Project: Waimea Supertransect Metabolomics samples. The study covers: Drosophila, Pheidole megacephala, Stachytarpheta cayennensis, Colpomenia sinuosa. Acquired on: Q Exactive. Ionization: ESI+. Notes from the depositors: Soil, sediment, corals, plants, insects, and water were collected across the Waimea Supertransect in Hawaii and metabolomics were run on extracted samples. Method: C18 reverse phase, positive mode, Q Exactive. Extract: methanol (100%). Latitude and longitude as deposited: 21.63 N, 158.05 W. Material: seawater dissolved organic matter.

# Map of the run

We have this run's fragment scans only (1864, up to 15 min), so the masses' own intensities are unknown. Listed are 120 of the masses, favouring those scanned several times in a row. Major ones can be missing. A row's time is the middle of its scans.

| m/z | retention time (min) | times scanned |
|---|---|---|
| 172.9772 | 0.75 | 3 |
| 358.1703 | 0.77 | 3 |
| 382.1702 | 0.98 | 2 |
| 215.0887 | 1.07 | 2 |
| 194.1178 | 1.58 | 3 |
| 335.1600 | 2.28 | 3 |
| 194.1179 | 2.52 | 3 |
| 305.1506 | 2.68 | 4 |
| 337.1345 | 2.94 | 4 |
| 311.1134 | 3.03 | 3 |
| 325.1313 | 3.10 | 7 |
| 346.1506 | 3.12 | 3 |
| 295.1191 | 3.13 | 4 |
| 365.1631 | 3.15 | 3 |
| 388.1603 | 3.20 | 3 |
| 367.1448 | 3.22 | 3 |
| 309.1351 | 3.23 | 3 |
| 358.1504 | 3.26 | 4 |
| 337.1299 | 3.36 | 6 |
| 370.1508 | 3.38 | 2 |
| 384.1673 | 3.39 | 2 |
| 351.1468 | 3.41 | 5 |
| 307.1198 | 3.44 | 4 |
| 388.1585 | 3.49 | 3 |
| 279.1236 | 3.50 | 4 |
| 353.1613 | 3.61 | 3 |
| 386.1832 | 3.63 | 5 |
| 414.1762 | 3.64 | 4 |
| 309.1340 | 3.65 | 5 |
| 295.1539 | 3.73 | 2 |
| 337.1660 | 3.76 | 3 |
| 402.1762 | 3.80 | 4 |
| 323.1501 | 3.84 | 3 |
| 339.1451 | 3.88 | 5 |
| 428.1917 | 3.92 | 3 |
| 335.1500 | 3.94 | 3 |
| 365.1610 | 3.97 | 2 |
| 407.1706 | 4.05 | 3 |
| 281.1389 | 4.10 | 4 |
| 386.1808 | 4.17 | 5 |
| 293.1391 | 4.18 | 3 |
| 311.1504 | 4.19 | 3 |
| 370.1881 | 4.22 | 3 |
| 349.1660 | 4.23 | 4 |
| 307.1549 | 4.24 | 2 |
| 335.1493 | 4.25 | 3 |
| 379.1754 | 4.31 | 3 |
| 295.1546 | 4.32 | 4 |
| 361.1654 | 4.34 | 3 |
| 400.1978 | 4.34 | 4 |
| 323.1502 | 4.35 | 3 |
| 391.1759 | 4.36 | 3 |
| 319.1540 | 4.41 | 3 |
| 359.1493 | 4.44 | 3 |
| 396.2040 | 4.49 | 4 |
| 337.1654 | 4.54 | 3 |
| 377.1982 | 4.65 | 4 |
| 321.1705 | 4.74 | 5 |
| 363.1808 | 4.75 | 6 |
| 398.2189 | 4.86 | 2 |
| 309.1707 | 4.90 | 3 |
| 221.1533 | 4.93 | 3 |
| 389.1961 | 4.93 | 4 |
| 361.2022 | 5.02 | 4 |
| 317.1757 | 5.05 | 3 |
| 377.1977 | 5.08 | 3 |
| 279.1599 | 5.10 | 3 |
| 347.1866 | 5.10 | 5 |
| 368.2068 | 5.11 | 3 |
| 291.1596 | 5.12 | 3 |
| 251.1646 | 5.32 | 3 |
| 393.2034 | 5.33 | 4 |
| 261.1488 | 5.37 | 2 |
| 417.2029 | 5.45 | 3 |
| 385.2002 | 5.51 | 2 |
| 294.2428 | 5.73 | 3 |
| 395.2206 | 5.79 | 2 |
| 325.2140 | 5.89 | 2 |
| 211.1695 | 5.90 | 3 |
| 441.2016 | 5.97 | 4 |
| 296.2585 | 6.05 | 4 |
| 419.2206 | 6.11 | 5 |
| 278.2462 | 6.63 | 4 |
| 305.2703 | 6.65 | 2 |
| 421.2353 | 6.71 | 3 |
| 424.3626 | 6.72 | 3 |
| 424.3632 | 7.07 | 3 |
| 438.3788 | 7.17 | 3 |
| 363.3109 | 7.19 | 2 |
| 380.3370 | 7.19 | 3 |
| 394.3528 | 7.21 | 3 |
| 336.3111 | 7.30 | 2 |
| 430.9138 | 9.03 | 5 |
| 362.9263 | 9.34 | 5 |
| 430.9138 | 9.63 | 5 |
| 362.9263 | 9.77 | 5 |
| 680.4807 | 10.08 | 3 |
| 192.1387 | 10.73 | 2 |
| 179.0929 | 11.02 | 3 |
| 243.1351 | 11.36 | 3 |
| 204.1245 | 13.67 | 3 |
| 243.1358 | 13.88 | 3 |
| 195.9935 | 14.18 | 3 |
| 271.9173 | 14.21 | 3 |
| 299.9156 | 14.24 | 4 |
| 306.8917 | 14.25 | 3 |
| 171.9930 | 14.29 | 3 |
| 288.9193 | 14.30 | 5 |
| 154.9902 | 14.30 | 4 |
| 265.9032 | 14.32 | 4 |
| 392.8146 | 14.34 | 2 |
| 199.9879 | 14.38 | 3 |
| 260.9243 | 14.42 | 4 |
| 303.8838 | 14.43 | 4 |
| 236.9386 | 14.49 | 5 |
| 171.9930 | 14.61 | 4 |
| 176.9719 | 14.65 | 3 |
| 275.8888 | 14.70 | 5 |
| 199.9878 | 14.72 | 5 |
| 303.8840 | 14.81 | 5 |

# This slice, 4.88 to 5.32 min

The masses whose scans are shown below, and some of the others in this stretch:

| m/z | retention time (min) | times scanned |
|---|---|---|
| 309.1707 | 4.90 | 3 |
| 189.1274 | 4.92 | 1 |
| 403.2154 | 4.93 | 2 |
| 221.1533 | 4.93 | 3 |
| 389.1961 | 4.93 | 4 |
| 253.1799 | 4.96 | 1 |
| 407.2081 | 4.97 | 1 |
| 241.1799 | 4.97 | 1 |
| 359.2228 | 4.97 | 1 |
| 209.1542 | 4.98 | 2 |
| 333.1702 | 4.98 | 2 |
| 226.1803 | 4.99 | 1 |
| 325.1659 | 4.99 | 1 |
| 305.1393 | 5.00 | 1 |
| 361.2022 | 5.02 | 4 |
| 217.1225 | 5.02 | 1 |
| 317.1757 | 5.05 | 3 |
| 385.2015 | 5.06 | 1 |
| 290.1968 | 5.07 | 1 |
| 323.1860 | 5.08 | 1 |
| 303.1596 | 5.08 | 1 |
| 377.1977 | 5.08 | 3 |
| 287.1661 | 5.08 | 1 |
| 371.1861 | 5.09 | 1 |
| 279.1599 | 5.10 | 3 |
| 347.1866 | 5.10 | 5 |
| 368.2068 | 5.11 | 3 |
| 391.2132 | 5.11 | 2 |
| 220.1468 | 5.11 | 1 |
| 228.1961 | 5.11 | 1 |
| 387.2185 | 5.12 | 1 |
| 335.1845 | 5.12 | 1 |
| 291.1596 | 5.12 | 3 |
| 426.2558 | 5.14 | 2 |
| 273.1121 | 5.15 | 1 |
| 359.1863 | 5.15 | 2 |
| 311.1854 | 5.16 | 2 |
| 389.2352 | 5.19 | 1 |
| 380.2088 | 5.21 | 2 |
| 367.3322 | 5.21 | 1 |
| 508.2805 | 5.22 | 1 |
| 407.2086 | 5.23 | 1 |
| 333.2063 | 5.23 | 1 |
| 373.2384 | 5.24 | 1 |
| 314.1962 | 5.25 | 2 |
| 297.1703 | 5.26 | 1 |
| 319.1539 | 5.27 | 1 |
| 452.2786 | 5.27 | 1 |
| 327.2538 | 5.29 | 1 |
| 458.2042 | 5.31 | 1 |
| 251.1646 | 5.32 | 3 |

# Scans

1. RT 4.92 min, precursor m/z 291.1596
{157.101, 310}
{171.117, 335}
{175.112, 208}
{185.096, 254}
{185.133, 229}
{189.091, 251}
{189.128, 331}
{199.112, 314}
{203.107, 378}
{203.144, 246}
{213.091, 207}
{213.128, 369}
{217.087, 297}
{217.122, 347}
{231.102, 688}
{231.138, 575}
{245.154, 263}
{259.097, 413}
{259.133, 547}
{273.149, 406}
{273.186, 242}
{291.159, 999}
The ion is C17H23O4+. Confidence 1.00.

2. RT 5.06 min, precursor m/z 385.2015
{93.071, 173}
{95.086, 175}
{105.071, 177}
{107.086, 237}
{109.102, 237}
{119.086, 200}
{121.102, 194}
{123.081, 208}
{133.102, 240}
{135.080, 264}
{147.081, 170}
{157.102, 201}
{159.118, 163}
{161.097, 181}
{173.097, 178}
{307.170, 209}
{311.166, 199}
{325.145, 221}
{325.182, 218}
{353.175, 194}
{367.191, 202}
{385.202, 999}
The ion is C23H29O5+. Confidence 0.96.

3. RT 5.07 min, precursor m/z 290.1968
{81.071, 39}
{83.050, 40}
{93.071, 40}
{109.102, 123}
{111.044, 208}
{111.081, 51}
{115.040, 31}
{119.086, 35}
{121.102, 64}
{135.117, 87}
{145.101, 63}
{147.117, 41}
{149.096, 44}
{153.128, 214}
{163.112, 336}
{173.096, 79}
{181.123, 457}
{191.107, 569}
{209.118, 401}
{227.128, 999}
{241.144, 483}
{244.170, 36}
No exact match. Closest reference: 4-Oxododecanedioic acid, O=C(O)CCCCCCCC(=O)CCC(=O)O ([M+NH4]+ 262.1649), shifted by +28.0313 (+C2H4). That gives C14H24O5 ([M+NH4]+). Treat the relationship as a lead only.

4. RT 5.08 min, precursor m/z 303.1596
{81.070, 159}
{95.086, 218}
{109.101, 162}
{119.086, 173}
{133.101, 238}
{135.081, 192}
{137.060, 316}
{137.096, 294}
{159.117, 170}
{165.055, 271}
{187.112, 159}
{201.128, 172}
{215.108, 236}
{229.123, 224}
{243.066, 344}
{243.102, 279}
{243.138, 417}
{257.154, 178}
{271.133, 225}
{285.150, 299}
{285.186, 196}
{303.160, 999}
The ion is C18H23O4+. Confidence 0.99.

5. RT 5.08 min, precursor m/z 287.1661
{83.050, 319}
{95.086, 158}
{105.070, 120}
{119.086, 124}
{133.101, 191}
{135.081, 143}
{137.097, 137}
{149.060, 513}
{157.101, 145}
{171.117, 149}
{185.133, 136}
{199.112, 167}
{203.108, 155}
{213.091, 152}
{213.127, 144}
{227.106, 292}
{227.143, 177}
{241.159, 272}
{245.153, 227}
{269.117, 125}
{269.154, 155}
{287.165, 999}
The ion is C18H23O3+. Confidence 1.00.

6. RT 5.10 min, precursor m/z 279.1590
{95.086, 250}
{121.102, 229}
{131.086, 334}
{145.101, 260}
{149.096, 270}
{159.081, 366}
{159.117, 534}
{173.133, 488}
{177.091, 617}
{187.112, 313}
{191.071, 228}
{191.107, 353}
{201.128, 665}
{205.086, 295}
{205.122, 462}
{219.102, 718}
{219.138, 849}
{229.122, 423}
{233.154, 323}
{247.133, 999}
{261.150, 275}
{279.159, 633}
The ion is C16H23O4+. Confidence 1.00.

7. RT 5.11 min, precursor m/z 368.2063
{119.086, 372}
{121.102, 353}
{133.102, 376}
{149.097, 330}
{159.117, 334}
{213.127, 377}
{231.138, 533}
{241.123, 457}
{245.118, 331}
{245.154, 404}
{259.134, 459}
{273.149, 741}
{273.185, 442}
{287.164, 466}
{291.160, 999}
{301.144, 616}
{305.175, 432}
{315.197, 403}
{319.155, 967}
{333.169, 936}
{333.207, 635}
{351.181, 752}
C19H30NO6+; most likely C19H26O6 as [M+NH4]+. No structure assigned. Confidence 0.96.

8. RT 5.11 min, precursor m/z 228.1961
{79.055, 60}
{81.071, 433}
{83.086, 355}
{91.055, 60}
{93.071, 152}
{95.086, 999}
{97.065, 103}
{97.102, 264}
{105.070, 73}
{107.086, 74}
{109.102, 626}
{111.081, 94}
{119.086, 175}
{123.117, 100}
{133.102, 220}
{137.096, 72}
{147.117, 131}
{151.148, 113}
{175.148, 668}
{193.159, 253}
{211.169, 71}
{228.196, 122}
The ion is C13H26NO2+. Confidence 1.00. Likely class: Fatty Acyls.

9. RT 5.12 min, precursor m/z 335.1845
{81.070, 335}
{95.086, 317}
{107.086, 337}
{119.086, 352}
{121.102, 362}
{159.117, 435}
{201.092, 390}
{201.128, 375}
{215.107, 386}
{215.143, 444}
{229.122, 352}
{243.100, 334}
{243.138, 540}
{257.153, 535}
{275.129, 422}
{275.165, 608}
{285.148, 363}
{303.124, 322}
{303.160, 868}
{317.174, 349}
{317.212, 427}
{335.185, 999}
The ion is C19H27O5+. Confidence 1.00.

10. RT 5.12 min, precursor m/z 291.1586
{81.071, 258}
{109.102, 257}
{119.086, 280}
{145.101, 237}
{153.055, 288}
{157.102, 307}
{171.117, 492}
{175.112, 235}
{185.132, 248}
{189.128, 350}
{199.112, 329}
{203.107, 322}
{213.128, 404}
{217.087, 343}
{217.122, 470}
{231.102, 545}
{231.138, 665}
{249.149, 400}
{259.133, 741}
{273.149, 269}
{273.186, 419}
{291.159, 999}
The ion is C17H23O4+. Confidence 1.00.

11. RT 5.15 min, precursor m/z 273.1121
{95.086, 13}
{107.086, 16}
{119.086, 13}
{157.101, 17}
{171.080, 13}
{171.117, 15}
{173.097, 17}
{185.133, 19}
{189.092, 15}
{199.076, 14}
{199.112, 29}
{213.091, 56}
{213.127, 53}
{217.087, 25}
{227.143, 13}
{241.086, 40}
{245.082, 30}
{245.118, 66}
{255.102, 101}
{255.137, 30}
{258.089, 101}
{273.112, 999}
The ion is C16H17O4+. Confidence 1.00.

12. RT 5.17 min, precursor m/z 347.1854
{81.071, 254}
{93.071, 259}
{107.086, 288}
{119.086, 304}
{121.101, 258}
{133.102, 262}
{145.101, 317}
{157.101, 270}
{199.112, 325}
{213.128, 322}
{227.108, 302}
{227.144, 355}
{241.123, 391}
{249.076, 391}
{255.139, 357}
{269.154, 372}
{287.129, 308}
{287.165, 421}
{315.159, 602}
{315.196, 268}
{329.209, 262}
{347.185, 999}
The ion is C20H27O5+. Confidence 1.00.

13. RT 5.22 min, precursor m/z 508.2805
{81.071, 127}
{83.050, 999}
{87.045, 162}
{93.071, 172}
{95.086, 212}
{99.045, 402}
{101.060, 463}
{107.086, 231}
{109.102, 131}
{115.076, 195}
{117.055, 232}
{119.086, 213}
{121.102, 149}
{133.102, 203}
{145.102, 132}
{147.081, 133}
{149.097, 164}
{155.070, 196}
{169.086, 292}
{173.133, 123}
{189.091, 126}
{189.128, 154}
Tentative formulas, best first: C29H38N3O5+ 0.20. Fragments with one fitting formula: 117.055 C5H9O3+, 107.086 C8H11+, 101.060 C5H9O2+, 99.045 C5H7O2+, 83.050 C5H7O+.

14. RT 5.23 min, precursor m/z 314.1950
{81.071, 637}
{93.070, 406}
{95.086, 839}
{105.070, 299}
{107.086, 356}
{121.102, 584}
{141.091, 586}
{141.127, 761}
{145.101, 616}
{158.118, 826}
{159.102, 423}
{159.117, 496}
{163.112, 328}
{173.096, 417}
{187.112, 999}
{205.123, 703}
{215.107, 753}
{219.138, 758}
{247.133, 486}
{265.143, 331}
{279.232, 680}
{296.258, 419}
Ion formula probably C16H28NO5+. A better scan would help confirm this. Confidence 0.90.

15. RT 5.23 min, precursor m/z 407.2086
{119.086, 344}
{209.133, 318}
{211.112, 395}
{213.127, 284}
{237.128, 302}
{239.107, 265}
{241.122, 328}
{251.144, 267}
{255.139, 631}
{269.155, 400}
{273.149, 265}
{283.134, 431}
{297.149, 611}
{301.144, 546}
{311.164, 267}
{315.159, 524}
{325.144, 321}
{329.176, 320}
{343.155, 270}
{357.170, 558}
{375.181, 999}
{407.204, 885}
Likely calcium adduct ion: CaC14H36N2O7Na+. Confidence 0.69.

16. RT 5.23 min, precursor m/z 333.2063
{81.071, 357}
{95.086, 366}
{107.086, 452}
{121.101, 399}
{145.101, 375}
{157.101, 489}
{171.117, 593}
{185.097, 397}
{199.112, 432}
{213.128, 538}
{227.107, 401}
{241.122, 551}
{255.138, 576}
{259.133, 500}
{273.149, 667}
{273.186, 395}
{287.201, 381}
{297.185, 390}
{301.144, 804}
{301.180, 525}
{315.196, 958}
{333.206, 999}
The ion is C20H29O4+. Confidence 1.00.

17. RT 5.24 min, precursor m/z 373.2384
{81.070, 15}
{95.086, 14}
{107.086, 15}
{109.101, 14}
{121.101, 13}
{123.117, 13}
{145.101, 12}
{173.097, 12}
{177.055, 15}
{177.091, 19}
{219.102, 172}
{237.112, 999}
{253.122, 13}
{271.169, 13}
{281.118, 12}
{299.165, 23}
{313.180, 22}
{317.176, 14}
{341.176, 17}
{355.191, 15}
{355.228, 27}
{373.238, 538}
Ion formula probably C23H33O4+. Confidence 0.78.

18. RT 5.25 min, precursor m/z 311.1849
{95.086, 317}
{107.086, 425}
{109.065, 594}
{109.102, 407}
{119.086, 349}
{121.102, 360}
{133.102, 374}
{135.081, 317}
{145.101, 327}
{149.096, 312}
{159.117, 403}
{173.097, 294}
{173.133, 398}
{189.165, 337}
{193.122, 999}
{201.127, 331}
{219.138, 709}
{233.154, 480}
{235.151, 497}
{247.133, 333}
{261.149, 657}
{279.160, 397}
C17H27O5+; most likely C17H26O5 as [M+H]+. No structure assigned. Confidence 0.87.

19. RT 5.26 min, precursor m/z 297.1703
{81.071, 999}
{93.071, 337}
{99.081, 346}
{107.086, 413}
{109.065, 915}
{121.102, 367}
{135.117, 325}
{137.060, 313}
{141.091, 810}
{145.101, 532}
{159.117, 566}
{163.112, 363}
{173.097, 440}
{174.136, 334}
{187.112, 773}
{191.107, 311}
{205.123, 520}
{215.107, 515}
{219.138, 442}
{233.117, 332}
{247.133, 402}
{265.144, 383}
The ion is C16H25O5+. Confidence 1.00.

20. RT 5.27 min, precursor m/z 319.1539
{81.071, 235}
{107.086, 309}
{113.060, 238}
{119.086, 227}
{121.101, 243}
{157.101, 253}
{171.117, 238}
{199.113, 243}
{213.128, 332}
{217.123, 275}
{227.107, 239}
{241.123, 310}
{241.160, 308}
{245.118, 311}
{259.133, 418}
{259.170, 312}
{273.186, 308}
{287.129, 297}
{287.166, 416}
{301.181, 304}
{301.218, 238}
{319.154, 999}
The ion is C18H23O5+. Confidence 0.94.

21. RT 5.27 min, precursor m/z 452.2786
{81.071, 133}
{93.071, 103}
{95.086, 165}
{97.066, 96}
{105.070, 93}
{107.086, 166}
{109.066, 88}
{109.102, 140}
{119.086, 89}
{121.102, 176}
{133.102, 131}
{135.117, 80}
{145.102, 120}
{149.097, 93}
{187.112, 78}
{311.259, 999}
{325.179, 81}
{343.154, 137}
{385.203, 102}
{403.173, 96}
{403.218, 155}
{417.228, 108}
Level 3: LPE 16:1 | C21H42NO7P | [M+H]+.

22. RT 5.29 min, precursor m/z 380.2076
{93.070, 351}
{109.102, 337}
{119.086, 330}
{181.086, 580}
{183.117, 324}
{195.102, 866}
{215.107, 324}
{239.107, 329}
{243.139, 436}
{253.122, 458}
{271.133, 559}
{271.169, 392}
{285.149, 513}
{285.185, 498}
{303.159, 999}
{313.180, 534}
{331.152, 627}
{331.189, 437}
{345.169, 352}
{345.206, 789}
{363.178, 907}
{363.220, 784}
C20H30NO6+; most likely C20H26O6 as [M+NH4]+. No structure assigned. Confidence 0.72.

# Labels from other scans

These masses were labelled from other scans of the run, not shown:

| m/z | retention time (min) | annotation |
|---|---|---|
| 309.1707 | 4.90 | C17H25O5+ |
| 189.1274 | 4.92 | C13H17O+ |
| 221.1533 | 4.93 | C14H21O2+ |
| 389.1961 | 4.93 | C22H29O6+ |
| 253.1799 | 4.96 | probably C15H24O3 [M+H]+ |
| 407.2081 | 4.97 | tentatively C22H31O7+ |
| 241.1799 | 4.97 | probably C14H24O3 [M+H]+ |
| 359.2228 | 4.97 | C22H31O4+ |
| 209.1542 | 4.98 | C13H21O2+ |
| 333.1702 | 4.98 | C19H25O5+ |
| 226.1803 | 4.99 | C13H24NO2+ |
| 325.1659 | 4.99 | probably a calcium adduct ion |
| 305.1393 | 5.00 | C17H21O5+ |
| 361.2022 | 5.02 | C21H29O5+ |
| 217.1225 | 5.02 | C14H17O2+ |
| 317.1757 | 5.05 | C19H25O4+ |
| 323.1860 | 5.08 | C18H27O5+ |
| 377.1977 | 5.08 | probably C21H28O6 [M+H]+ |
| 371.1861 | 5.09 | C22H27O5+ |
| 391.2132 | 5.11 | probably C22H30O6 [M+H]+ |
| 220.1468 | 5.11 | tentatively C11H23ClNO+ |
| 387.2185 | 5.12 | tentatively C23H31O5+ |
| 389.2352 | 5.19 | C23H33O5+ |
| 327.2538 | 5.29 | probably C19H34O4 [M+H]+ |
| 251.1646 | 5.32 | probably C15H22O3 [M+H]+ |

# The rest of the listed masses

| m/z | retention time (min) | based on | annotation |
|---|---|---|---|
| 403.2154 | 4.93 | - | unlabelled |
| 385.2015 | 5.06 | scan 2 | C23H29O5+ |
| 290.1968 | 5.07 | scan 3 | probably C14H24O5 [M+NH4]+ |
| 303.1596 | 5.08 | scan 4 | C18H23O4+ |
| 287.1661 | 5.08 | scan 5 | C18H23O3+ |
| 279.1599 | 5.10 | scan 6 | C16H23O4+ |
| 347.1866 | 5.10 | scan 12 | C20H27O5+ |
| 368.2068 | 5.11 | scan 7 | probably C19H26O6 [M+NH4]+ |
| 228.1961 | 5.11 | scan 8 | C13H26NO2+ |
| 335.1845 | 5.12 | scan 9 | C19H27O5+ |
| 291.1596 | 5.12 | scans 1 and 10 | C17H23O4+ |
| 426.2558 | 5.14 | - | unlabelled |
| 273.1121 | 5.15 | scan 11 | C16H17O4+ |
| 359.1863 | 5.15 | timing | probably [M+H-H2O]+ of the molecule that gives 377.1977 (C21H28O6) |
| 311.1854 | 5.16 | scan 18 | probably C17H26O5 [M+H]+ |
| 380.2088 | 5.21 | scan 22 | probably C20H26O6 [M+NH4]+ |
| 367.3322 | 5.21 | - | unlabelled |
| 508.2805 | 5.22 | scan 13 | unlabelled |
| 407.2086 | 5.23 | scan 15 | probably a calcium adduct ion |
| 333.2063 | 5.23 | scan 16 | C20H29O4+ |
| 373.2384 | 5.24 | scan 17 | tentatively C23H33O4+ |
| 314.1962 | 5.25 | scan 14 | tentatively C16H28NO5+ |
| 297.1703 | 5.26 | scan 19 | C16H25O5+ |
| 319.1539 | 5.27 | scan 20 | C18H23O5+ |
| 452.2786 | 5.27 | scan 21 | LPE 16:1, C21H42NO7P [M+H]+ |
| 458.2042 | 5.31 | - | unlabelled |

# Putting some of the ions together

- At 5.08 min, 2 masses probably come from one molecule, C21H28O6: 377.1977 [M+H]+ and 359.1863 [M+H-H2O]+.